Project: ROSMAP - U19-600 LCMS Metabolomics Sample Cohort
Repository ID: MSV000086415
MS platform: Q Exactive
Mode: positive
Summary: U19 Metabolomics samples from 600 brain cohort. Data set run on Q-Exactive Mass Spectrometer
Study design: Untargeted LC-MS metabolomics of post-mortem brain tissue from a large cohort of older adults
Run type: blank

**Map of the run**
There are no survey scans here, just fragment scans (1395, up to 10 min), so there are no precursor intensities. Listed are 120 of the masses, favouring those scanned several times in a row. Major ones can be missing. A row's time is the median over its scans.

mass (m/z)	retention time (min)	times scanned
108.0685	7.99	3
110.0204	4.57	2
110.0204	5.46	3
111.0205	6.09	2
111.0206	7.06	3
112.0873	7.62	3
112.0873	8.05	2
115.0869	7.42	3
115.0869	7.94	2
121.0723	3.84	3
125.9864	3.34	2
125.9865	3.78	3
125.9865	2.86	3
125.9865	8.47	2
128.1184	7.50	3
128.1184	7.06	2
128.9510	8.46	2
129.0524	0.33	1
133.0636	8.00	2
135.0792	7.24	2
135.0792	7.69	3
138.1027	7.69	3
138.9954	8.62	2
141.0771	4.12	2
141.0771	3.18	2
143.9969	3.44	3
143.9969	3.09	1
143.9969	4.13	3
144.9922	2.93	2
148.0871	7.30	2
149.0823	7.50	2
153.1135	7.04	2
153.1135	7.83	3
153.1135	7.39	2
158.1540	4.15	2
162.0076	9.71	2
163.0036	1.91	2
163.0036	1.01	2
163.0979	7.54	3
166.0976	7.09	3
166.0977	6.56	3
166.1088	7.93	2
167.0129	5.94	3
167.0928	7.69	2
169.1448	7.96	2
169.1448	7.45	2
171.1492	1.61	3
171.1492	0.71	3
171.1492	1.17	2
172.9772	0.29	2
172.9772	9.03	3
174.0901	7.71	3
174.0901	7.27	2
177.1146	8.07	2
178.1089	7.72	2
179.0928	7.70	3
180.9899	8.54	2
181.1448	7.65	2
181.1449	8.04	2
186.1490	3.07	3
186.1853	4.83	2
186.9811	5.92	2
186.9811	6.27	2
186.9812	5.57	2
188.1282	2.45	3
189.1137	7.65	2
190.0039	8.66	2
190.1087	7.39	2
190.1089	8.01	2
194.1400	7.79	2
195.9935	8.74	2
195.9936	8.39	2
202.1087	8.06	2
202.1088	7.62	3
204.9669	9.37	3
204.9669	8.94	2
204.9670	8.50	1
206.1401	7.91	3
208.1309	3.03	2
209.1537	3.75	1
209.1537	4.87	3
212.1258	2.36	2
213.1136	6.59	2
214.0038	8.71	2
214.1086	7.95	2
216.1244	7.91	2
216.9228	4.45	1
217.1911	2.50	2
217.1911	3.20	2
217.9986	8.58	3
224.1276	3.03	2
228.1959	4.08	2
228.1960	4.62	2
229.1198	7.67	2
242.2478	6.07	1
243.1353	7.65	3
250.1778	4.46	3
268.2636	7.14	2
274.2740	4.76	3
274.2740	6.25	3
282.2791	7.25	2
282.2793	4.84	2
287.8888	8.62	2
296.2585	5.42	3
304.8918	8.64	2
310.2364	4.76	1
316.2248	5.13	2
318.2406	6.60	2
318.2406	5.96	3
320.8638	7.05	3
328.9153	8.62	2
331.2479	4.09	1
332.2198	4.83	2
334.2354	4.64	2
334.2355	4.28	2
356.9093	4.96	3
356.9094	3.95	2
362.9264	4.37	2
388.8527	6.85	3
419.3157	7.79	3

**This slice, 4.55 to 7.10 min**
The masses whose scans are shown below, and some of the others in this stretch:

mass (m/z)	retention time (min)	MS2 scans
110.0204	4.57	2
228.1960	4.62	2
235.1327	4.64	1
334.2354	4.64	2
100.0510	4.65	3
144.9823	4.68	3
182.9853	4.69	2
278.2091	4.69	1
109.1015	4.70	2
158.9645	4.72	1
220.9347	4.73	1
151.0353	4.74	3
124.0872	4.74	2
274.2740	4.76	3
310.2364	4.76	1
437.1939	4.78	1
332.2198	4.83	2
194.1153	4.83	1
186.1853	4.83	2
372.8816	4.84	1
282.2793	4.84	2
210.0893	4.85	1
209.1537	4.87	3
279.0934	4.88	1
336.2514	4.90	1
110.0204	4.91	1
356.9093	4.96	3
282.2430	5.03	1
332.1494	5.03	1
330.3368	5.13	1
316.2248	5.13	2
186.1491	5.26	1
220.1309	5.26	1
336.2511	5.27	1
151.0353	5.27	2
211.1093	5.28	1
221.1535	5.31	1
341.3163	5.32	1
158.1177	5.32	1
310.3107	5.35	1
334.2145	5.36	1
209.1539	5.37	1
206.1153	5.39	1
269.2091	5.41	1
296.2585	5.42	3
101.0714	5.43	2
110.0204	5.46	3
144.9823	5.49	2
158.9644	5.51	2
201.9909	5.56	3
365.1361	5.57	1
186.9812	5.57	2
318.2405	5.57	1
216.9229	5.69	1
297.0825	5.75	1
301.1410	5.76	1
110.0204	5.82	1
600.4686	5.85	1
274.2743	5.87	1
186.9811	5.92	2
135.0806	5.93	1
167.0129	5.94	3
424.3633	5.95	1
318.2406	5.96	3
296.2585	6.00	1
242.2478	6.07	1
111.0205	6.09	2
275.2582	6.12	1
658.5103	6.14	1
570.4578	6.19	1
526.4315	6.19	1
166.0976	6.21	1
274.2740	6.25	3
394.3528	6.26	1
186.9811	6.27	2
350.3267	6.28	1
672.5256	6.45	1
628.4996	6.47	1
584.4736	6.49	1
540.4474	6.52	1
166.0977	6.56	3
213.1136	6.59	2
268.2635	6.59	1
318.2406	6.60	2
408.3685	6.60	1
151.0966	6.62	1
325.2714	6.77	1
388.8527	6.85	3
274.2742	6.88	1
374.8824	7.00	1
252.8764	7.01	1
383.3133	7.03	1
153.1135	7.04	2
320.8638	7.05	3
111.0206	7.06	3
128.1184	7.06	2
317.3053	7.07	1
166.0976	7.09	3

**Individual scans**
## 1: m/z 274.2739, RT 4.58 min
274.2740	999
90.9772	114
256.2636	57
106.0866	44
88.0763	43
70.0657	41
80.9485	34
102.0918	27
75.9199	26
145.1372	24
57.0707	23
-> Composition C16H36NO2+; not identified further.
Peaks: 274.2740: C16H36NO2+ (precursor) | 256.2636: C16H34NO+ | 57.0707: C4H9+

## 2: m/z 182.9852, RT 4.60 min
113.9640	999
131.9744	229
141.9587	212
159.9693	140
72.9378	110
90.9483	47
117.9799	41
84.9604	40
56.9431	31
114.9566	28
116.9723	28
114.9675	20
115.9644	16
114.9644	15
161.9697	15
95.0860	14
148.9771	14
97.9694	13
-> Likely inorganic or metal-containing ion.

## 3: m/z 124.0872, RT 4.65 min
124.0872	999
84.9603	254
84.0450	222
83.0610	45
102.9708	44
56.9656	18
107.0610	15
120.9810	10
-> Composition C6H10N3+; not identified further. This scan alone may not settle the call.

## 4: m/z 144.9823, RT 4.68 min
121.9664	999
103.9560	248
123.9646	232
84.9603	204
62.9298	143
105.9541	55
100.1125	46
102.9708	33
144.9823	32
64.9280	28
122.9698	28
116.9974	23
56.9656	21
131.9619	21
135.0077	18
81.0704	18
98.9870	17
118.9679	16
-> Likely inorganic or metal-containing ion.

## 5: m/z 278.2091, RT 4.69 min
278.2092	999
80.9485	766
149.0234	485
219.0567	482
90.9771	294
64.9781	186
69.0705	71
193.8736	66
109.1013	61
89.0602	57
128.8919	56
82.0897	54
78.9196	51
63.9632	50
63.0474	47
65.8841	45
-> Composition C15H29NNaO2+; not identified further. This ion alone may not settle the call. Much of the strong signal is not assigned to this ion.

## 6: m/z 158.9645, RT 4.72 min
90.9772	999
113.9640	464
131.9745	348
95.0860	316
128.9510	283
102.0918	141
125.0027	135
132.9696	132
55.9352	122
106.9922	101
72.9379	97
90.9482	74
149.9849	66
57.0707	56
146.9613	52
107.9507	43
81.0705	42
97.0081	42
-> Likely salt cluster ion. This scan alone may not settle the call.

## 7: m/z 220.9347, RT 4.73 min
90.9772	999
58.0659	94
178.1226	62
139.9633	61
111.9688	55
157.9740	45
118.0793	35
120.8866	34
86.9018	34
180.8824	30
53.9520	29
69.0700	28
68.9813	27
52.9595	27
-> Likely inorganic or metal-containing ion.

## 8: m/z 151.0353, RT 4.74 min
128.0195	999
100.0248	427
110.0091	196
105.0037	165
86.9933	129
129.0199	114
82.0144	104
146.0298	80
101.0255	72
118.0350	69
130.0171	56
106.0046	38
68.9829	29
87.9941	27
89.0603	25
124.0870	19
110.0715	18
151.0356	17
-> Likely magnesium adduct ion: MgC5H7N2O2+.

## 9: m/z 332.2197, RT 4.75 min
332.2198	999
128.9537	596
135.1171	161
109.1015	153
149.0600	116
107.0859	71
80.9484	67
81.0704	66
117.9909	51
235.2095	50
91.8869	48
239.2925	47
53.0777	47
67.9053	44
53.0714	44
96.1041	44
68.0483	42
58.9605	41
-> Best ion formula, uncertain: C18H31NNaO3+. This scan alone may not settle the call.

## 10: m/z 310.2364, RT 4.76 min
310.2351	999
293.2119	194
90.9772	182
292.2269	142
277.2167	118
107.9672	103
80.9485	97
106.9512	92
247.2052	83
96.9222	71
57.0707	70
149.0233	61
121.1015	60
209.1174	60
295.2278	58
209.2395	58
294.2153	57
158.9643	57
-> Neutral losses: H2O to 292.2269. Low-mass fragments fit 121.1015 C9H13+, 57.0707 C4H9+. Formula: undetermined. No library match.

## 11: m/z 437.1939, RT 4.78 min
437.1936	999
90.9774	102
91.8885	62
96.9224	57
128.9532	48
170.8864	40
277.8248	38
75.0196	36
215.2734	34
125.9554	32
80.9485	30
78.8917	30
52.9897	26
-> Best ion formula, uncertain: C24H30NaO6+. This scan alone may not settle the call.

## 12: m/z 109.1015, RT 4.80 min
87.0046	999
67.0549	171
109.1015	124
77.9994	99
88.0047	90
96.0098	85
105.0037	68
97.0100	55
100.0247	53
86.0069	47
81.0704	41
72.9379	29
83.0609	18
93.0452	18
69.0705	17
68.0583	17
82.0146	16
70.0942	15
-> Composition C8H13+; not identified further. Possibly formed in the source. Much of the strong signal is not assigned to this ion.

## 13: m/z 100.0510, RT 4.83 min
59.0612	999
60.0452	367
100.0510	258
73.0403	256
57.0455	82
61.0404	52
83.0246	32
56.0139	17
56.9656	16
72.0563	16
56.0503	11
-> Neutral losses: HCN to 73.0403. Low-mass fragments fit 73.0403 C2H5N2O+, 57.0455 C2H5N2+. Formula: undetermined. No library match.

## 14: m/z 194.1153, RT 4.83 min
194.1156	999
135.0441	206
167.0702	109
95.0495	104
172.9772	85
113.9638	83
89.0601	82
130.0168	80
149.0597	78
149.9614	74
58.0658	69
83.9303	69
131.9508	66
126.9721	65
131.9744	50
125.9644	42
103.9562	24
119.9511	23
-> Likely inorganic or metal-containing ion. This scan alone may not settle the call.

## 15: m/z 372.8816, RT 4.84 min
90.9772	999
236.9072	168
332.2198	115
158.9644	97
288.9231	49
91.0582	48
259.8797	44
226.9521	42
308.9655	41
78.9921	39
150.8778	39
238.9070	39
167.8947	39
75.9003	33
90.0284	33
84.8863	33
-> Likely inorganic or metal-containing ion.

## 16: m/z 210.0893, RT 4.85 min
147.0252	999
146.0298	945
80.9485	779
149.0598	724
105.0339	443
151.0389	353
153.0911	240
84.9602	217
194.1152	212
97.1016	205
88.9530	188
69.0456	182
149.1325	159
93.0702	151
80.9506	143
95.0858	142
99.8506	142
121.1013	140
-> Best ion formula, uncertain: C9H17KNO2+. This ion alone may not settle the call.

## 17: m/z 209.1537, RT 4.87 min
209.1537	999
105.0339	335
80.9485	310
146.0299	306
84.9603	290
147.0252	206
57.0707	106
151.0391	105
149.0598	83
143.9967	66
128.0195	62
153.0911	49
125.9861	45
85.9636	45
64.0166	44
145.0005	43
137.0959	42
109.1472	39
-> Best ion formula, uncertain: C13H21O2+. This scan alone may not settle the call.

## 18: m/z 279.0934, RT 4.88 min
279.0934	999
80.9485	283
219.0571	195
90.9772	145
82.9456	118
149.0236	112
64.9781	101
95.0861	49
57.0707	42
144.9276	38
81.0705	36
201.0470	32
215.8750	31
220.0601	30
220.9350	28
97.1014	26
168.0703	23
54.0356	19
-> Best ion formula, uncertain: C18H16OP+.

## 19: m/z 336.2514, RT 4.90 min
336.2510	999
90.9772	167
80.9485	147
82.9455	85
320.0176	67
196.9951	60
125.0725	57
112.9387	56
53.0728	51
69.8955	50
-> Best ion formula, uncertain: C18H35NNaO3+. This scan alone may not settle the call.

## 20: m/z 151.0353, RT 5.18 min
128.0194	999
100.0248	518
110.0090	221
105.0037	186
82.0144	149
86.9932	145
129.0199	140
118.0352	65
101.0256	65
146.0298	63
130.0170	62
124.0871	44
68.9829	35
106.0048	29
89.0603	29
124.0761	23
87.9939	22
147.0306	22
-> Likely magnesium adduct ion: MgC5H7N2O2+.

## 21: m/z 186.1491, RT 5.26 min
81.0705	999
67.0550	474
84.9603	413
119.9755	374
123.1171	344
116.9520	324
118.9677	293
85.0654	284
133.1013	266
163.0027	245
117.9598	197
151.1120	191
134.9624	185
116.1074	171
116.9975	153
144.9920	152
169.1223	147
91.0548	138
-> Ion C10H20NO2+, likely [M+NH4]+ of C10H16O2; structure open.
Peaks: 169.1223: C10H17O2+ | 151.1120: C10H15O+ | 133.1013: C10H13+ | 123.1171: C9H15+ | 91.0548: C7H7+ | 85.0654: C5H9O+ | 81.0705: C6H9+ | 67.0550: C5H7+

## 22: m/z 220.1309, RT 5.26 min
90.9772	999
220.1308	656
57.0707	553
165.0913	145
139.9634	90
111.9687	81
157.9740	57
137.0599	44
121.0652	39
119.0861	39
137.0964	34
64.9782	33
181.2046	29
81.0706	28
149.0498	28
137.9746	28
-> Likely inorganic or metal-containing ion. This scan alone may not settle the call.

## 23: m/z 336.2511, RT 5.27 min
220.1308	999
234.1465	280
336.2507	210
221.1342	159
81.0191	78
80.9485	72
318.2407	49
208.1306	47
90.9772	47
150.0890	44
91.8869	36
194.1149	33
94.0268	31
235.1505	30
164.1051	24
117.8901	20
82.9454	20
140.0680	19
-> Ion C18H35NNaO3+, likely [M+Na]+ of C18H35NO3; structure open. This scan alone may not settle the call.
Peaks: 336.2507: C18H35NNaO3+ (precursor) | 318.2407: C18H33NNaO2+ | 234.1465: C12H21NNaO2+ | 220.1308: C11H19NNaO2+ | 208.1306: C10H19NNaO2+ | 150.0890: C7H13NNaO+

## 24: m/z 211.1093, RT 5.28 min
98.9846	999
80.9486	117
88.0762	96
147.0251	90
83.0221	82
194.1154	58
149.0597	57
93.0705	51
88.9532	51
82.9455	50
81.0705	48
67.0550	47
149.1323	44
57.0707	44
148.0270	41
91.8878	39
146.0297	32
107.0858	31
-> Best ion formula, uncertain: C8H20O4P+. Likely class: Organic phosphoric acids and derivatives.
Peaks: 98.9846: H4O4P+ | 93.0705: C7H9+ | 81.0705: C6H9+ | 67.0550: C5H7+ | 57.0707: C4H9+

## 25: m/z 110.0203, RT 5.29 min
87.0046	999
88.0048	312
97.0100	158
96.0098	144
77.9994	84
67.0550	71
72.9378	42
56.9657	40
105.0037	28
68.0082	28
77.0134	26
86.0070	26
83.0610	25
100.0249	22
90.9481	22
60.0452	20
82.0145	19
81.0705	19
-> Likely inorganic or metal-containing ion.

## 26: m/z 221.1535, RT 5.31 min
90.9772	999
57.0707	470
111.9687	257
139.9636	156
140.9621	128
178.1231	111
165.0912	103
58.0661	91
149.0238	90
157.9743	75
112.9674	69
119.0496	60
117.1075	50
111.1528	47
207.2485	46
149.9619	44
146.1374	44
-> Ion C14H21O2+, likely [M+H]+ of C14H20O2; structure open. Much of the strong signal is not assigned to this ion.

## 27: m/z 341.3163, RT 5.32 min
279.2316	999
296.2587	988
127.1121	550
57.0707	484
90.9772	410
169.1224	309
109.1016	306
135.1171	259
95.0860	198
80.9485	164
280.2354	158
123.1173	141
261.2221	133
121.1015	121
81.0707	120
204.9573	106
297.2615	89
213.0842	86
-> Best ion formula, uncertain: C20H41N2O2+.
Peaks: 296.2587: C18H34NO2+ | 169.1224: C10H17O2+ | 135.1171: C10H15+ | 127.1121: C8H15O+ | 123.1173: C9H15+ | 121.1015: C9H13+ | 109.1016: C8H13+ | 95.0860: C7H11+ | 81.0707: C6H9+ | 57.0707: C4H9+

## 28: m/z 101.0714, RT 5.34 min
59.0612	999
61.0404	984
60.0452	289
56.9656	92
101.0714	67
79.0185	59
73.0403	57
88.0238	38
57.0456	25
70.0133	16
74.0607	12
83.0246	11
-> Best ion formula, uncertain: C4H9N2O+.
Peaks: 101.0714: C4H9N2O+ (precursor) | 73.0403: C2H5N2O+ | 60.0452: C2H6NO+ | 59.0612: C2H7N2+

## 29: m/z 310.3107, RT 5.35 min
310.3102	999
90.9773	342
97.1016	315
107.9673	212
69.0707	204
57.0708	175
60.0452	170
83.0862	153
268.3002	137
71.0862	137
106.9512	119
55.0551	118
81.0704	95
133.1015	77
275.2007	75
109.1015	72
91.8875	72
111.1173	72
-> Ion C20H40NO+, likely [M+H]+ of C20H39NO; structure open.
Peaks: 310.3102: C20H40NO+ (precursor) | 268.3002: C18H38N+ | 133.1015: C10H13+ | 111.1173: C8H15+ | 109.1015: C8H13+ | 97.1016: C7H13+ | 83.0862: C6H11+ | 81.0704: C6H9+ | 71.0862: C5H11+ | 69.0707: C5H9+ | 60.0452: C2H6NO+ | 57.0708: C4H9+ | 55.0551: C4H7+

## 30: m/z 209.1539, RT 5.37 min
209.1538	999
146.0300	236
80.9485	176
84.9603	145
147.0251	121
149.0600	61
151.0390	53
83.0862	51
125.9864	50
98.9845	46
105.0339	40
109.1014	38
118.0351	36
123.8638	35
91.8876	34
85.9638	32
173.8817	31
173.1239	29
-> Best ion formula, uncertain: C13H21O2+. This scan alone may not settle the call.

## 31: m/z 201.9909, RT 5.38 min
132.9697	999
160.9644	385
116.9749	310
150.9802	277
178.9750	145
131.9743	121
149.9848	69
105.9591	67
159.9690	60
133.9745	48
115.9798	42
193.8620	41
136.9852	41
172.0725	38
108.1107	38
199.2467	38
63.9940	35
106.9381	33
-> Likely inorganic or metal-containing ion.

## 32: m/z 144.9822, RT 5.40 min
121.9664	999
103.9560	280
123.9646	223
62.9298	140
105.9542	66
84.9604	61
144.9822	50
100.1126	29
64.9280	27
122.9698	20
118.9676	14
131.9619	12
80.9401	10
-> Likely inorganic or metal-containing ion.

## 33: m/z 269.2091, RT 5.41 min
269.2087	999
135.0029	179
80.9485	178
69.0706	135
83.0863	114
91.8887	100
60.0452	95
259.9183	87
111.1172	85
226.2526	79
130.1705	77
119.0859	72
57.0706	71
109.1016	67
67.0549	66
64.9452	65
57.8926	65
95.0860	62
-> Best ion formula, uncertain: C14H30NaO3+.

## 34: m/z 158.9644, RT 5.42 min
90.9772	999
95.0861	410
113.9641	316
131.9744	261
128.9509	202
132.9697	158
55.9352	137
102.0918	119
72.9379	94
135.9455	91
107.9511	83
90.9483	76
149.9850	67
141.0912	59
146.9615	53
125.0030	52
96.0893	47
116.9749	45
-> Likely salt cluster ion.

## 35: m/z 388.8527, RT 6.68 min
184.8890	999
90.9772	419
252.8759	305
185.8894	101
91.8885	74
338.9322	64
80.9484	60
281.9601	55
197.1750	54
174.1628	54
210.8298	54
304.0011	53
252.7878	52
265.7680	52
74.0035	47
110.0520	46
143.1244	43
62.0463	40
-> Likely inorganic or metal-containing ion.

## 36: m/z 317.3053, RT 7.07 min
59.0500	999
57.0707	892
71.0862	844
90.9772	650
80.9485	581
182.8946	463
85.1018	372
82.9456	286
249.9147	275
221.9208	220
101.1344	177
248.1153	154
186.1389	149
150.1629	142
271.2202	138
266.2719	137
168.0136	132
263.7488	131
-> Composition C19H41O3+; not identified further. This scan alone may not settle the call. Much of the strong signal is not assigned to this ion.

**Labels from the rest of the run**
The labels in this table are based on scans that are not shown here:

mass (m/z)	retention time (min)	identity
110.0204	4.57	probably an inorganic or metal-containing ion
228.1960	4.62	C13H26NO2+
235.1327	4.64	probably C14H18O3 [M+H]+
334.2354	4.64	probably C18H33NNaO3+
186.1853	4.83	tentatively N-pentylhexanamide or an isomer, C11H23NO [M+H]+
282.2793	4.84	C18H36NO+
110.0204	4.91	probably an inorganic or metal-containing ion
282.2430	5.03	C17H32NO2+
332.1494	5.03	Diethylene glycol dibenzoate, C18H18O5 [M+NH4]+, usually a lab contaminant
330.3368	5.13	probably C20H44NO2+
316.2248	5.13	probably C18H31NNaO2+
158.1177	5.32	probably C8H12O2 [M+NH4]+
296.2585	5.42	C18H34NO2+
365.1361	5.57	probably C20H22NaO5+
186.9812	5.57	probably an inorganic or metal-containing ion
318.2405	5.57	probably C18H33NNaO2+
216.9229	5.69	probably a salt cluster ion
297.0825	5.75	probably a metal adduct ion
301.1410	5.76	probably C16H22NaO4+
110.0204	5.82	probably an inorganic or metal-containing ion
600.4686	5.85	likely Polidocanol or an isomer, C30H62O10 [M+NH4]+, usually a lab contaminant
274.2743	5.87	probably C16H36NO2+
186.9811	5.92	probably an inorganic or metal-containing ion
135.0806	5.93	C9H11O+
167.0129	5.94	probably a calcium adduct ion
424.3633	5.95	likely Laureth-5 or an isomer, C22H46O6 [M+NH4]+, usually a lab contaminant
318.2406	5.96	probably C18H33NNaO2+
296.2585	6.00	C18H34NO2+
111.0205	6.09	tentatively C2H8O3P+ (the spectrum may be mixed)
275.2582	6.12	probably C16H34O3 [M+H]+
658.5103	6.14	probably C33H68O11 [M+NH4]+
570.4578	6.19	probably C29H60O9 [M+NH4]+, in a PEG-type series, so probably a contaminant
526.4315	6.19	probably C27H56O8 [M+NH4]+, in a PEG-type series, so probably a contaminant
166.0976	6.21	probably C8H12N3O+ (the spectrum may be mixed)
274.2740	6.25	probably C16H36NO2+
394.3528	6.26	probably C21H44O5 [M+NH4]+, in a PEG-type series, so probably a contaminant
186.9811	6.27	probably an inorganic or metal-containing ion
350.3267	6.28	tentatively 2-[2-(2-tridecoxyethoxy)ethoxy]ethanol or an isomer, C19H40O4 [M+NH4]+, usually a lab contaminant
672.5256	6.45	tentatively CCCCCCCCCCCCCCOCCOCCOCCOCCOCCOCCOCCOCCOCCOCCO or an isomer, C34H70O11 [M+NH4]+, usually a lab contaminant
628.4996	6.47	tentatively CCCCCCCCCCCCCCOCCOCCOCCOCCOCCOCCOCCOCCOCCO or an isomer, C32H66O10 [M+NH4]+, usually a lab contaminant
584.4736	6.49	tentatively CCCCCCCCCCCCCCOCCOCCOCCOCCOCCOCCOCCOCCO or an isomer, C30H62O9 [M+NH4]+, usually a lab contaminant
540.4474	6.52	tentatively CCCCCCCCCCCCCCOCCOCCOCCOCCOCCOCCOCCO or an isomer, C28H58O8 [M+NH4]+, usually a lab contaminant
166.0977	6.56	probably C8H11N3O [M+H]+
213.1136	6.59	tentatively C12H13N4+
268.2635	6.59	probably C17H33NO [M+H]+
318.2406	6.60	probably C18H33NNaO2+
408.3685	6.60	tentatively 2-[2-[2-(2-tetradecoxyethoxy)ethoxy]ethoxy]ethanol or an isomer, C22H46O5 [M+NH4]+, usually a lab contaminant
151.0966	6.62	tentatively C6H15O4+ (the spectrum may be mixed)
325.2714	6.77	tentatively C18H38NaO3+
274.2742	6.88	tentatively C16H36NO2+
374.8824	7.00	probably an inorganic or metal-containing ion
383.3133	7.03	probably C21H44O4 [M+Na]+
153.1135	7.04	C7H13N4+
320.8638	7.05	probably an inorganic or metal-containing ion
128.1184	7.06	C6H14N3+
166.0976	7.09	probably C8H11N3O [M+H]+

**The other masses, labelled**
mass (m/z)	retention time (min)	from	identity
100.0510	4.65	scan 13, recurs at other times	not assigned (perhaps background, or a peak's tail)
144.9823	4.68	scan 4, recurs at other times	probably an inorganic or metal-containing ion (perhaps background, or a peak's tail)
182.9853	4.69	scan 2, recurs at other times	probably an inorganic or metal-containing ion (perhaps background, or a peak's tail)
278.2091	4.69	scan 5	probably C15H29NNaO2+ (the spectrum may be mixed)
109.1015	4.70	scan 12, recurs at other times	probably C8H13+ (the spectrum may be mixed) (perhaps background, or a peak's tail)
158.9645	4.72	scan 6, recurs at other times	probably a salt cluster ion (perhaps background, or a peak's tail)
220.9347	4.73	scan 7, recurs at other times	probably an inorganic or metal-containing ion (perhaps background, or a peak's tail)
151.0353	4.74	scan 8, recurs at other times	probably a magnesium adduct ion (perhaps background, or a peak's tail)
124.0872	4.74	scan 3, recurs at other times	probably C6H10N3+ (perhaps background, or a peak's tail)
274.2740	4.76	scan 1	C16H36NO2+
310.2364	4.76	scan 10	not assigned
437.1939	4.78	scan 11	tentatively C24H30NaO6+
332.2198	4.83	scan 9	tentatively C18H31NNaO3+
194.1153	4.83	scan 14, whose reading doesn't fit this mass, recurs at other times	not assigned (perhaps background, or a peak's tail)
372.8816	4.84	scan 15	probably an inorganic or metal-containing ion
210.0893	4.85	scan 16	tentatively C9H17KNO2+
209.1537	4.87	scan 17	tentatively C13H21O2+
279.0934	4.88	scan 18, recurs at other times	tentatively C18H16OP+ (perhaps background, or a peak's tail)
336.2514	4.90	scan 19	tentatively C18H35NNaO3+
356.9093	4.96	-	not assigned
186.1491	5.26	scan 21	probably C10H16O2 [M+NH4]+
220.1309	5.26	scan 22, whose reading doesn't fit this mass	not assigned
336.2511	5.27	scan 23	probably C18H35NO3 [M+Na]+
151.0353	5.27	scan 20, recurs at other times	probably a magnesium adduct ion (perhaps background, or a peak's tail)
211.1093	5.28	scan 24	tentatively C8H20O4P+
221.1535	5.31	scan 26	probably C14H20O2 [M+H]+ (the spectrum may be mixed)
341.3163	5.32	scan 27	tentatively C20H41N2O2+
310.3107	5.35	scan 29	probably C20H39NO [M+H]+
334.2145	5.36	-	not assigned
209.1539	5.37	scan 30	tentatively C13H21O2+
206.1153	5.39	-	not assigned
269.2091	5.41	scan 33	tentatively C14H30NaO3+
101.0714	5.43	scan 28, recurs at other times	tentatively C4H9N2O+ (perhaps background, or a peak's tail)
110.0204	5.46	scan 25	probably an inorganic or metal-containing ion
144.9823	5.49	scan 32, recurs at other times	probably an inorganic or metal-containing ion (perhaps background, or a peak's tail)
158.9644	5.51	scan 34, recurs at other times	probably a salt cluster ion (perhaps background, or a peak's tail)
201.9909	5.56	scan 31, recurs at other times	probably an inorganic or metal-containing ion (perhaps background, or a peak's tail)
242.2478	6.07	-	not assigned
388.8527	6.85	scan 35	probably an inorganic or metal-containing ion
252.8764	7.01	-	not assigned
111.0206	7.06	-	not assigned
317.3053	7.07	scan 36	probably C19H41O3+ (the spectrum may be mixed)